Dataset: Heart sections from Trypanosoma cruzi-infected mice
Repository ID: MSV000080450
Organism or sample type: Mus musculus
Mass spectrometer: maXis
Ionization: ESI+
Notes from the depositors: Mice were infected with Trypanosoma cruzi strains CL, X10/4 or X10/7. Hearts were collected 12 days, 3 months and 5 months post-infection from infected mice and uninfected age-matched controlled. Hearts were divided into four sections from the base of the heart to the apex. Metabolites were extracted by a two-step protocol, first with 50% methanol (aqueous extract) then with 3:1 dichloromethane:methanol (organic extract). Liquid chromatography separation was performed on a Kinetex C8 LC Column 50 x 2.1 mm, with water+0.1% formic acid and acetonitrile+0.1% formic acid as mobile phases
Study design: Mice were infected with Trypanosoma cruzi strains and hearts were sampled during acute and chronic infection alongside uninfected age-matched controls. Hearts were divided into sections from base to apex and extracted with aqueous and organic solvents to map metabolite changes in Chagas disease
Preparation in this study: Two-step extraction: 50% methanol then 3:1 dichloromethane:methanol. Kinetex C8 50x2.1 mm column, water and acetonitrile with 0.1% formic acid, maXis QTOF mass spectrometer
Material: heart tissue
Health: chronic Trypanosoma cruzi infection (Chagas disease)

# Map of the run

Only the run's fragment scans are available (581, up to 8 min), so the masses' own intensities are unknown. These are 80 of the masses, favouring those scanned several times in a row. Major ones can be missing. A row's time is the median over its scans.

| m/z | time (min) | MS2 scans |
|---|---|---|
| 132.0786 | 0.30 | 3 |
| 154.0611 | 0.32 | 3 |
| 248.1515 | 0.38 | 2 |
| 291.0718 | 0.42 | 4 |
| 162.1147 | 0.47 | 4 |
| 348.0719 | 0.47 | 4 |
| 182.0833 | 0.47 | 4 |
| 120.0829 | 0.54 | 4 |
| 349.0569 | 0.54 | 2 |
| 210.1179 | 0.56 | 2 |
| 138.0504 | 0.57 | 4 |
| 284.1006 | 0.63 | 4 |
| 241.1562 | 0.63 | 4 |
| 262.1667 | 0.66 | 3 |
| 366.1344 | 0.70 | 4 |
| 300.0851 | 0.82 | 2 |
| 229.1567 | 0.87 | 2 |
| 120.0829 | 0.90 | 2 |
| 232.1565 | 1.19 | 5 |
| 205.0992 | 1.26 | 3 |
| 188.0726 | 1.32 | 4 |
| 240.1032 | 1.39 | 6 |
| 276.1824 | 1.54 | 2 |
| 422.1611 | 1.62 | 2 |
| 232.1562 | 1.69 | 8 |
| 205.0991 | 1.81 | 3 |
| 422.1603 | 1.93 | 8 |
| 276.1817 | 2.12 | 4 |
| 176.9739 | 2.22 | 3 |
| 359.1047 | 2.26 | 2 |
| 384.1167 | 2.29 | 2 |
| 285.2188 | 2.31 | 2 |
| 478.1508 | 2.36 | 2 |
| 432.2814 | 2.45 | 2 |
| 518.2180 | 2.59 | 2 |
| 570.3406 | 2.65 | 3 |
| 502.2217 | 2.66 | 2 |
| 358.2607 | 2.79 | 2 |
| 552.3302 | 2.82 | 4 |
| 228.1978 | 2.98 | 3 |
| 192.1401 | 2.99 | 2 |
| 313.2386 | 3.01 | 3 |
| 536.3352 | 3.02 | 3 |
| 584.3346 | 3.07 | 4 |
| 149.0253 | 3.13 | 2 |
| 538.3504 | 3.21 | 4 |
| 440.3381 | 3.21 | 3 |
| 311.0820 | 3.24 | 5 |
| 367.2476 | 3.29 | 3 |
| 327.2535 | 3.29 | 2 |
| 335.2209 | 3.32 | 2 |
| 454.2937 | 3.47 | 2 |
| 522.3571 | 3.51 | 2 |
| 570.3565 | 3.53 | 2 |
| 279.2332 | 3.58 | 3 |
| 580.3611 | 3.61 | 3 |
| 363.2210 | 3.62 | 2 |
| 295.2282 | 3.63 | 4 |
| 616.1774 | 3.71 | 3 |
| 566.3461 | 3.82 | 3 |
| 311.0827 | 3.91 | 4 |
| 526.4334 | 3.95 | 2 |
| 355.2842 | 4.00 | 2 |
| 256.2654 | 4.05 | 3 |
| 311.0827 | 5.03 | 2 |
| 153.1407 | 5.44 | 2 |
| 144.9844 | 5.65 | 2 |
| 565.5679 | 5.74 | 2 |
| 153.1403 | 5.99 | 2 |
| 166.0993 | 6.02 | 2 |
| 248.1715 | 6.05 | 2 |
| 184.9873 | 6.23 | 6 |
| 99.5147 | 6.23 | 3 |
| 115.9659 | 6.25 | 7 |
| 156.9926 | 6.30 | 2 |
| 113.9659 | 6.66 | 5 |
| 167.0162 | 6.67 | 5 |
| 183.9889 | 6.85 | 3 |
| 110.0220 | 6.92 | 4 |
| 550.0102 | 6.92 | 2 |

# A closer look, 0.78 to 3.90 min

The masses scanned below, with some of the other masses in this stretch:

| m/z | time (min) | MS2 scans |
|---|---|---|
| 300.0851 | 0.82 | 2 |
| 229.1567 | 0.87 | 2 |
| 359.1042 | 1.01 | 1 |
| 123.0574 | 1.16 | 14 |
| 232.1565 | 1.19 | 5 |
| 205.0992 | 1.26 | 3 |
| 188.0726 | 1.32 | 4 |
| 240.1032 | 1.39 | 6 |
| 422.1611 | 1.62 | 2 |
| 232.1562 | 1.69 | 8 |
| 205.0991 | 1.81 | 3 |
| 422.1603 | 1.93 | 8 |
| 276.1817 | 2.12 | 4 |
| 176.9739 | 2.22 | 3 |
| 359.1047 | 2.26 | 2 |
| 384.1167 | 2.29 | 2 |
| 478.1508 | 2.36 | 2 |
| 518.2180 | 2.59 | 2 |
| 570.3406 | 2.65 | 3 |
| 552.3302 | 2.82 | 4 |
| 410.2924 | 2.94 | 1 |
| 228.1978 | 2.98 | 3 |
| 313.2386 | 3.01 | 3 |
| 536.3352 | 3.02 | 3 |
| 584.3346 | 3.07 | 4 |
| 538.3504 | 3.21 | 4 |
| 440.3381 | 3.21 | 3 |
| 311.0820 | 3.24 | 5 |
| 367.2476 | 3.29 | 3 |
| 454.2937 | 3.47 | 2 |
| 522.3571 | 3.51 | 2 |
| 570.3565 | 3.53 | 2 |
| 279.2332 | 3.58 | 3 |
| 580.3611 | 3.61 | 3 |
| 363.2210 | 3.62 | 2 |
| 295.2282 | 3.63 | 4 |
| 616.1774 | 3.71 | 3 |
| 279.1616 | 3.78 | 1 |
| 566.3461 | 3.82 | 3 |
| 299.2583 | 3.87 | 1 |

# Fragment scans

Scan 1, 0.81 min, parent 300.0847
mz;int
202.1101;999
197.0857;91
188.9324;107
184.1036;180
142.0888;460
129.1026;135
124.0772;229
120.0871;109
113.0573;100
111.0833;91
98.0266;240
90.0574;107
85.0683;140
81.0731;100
Likely formula C9H18NO8P ([M+H]+, ion C9H19NO8P+). Much of the strong signal is not assigned to this ion.

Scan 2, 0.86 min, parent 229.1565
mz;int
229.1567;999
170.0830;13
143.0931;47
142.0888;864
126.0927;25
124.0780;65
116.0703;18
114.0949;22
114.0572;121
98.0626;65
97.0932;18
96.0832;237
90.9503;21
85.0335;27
Best ion formula, uncertain: C11H21N2O3+. A better scan would help confirm this. Much of the strong signal is not assigned to this ion.

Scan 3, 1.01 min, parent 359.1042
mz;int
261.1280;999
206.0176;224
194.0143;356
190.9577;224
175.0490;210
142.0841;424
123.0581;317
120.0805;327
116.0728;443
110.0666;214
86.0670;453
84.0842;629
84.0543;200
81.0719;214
Likely formula C11H23N2O7PS ([M+H]+, ion C11H24N2O7PS+).
Assigned peaks:
- 120.0805 C8H10N+
- 190.9577 C5H4O4PS+
- 261.1280 C11H21N2O3S+ (loss of H3PO4)
Possible structures for C11H23N2O7PS [M+H]+ (probability):
- Phosphopantetheine, CC(C)(COP(=O)(O)O)C(O)C(=O)NCCC(=O)NCCS: 0.47
- CC(C)(CO)C(OP(=O)(O)O)C(=O)NCCC(=O)NCCS: 0.04
- none of these: 0.49

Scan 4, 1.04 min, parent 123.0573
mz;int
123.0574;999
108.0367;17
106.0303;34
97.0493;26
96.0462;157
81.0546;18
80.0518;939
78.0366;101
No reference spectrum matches. Formula: undetermined. Neutral losses: HCN to 96.0462, HNCO to 80.0518, CH3NO to 78.0366.

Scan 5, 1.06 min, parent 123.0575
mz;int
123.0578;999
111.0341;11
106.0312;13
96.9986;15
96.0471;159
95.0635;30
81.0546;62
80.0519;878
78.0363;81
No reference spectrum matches. Formula: undetermined. Neutral losses: HCN to 96.0471, HNCO to 80.0519.

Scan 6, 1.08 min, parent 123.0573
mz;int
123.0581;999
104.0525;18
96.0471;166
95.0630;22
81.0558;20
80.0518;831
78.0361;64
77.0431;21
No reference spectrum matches. Formula: undetermined. Neutral losses: HCN to 96.0471, HNCO to 80.0518.

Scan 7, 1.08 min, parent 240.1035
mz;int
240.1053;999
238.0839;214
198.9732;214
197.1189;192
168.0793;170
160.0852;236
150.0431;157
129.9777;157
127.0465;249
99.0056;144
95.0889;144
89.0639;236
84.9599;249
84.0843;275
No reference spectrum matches. Formula: undetermined.

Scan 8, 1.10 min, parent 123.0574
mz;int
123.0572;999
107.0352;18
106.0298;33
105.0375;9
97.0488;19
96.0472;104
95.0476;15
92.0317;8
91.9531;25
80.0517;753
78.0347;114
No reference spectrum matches. Formula: undetermined. Neutral losses: HCN to 96.0472, HNCO to 80.0517. Fragments with one fitting formula: 78.0347 C5H4N+.

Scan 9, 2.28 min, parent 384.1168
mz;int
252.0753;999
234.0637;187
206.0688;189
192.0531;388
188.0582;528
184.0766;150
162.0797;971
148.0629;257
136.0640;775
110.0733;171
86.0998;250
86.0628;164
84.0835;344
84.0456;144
[M+H]+ of C14H17N5O8. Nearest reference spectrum S-N6-succinyladenosine, c12ncn(C3OC(CO)C(O)C3O)c1ncnc2NC(CC(=O)O)C(=O)O; the fit is partial, so an isomer is as likely. Belongs to Nucleosides, nucleotides, and analogues / Purine nucleosides.
Assigned peaks:
- 148.0629 C6H6N5+
- 234.0637 C9H8N5O3+

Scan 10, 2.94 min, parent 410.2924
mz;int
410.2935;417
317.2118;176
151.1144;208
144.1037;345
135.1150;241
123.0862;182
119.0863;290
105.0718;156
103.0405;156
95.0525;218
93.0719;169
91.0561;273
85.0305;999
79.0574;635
Best ion formula, uncertain: C23H40NO5+. Much of the strong signal is not assigned to this ion.

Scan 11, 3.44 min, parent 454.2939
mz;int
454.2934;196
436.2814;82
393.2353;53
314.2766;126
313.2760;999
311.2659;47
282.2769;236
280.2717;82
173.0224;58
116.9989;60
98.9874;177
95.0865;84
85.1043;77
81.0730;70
[M+H]+ of LPE 16:0, C21H44NO7P (rule-based lipid annotation). Branching and the place of the chain on the backbone are not determined.
Assigned peaks:
- 95.0865 C7H11+
- 282.2769 C18H36NO+
- 313.2760 C19H37O3+
- 436.2814 C21H43NO6P+ (loss of H2O)
- 454.2934 precursor

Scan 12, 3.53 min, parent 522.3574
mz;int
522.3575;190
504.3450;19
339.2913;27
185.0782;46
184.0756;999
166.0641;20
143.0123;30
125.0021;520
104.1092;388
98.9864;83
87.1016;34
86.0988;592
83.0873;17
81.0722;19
Composition C26H53NO7P+; not identified further. Class: Glycerophospholipids.
Assigned peaks:
- 184.0756 C12H10NO+
- 522.3575 precursor

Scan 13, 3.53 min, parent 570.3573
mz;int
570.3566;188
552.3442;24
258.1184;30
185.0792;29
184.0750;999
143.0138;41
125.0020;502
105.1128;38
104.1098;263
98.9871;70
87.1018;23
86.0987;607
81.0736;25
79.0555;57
Composition C30H53NO7P+; not identified further. Class: Glycerophospholipids.
Assigned peaks:
- 79.0555 C6H7+
- 570.3566 precursor

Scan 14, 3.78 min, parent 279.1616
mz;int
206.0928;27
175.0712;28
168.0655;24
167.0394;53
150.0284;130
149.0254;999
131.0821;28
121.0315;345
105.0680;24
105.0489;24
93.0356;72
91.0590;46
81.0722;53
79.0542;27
Likely formula C16H22O4 ([M+H]+, ion C16H23O4+). Much of the strong signal is not assigned to this ion.

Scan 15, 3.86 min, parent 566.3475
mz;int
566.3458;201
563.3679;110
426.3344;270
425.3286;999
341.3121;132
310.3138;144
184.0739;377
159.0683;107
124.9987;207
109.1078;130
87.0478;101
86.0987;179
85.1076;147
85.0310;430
Composition C27H53NO9P+; not identified further. Class: Glycerophospholipids.
Assigned peaks:
- 124.9987 C2H6O4P+
- 184.0739 C5H15NO4P+
- 310.3138 C20H40NO+
- 425.3286 C25H45O5+
- 566.3458 precursor

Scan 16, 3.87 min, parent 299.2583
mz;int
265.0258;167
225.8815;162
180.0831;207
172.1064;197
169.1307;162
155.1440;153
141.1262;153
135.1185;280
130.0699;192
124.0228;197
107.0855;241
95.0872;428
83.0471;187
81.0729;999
Best ion formula, uncertain: C18H35O3+. Much of the strong signal is not assigned to this ion.

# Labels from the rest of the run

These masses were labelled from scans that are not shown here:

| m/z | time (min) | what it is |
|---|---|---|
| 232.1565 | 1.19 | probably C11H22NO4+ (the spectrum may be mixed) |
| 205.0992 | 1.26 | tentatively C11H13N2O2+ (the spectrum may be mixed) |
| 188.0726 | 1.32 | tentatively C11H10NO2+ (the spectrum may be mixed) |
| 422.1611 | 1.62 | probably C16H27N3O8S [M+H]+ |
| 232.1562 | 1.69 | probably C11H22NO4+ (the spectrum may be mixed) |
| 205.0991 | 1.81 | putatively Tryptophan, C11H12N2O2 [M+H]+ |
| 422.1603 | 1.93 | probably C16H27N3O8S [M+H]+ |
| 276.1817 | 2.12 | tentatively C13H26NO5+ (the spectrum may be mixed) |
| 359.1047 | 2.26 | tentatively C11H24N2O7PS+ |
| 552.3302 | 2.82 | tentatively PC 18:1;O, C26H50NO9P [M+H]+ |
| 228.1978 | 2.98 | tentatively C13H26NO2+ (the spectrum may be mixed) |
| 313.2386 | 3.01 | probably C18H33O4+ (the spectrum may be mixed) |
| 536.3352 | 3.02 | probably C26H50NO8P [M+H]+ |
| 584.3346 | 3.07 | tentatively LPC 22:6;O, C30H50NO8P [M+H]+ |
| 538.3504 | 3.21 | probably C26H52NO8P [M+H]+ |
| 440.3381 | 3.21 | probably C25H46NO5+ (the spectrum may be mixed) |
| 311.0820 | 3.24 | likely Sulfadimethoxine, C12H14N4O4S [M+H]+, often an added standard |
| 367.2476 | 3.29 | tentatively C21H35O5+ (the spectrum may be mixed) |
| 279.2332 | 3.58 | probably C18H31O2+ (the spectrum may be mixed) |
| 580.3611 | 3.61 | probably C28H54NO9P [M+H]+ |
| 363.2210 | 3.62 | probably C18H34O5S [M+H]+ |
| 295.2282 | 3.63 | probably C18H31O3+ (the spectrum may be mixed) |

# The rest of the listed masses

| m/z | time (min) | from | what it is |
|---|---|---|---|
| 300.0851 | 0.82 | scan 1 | probably C9H18NO8P [M+H]+ (the spectrum may be mixed) |
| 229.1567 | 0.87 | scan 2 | tentatively C11H21N2O3+ (the spectrum may be mixed) |
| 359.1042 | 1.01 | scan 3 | probably C11H23N2O7PS [M+H]+ |
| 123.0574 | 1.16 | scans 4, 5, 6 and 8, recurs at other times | unknown (perhaps background, or a peak's tail) |
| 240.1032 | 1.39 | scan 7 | unknown |
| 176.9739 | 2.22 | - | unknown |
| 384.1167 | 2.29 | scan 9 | tentatively S-N6-succinyladenosine or an isomer, C14H17N5O8 [M+H]+ |
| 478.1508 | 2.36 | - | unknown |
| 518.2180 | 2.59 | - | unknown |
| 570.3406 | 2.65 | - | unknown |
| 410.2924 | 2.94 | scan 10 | tentatively C23H40NO5+ (the spectrum may be mixed) |
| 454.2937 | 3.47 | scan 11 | LPE 16:0, C21H44NO7P [M+H]+ |
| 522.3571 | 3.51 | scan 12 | C26H53NO7P+ |
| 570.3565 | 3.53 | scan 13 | C30H53NO7P+ |
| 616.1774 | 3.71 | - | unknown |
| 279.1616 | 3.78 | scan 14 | probably C16H22O4 [M+H]+ (the spectrum may be mixed) |
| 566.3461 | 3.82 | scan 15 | C27H53NO9P+ |
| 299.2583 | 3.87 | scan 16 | tentatively C18H35O3+ (the spectrum may be mixed) |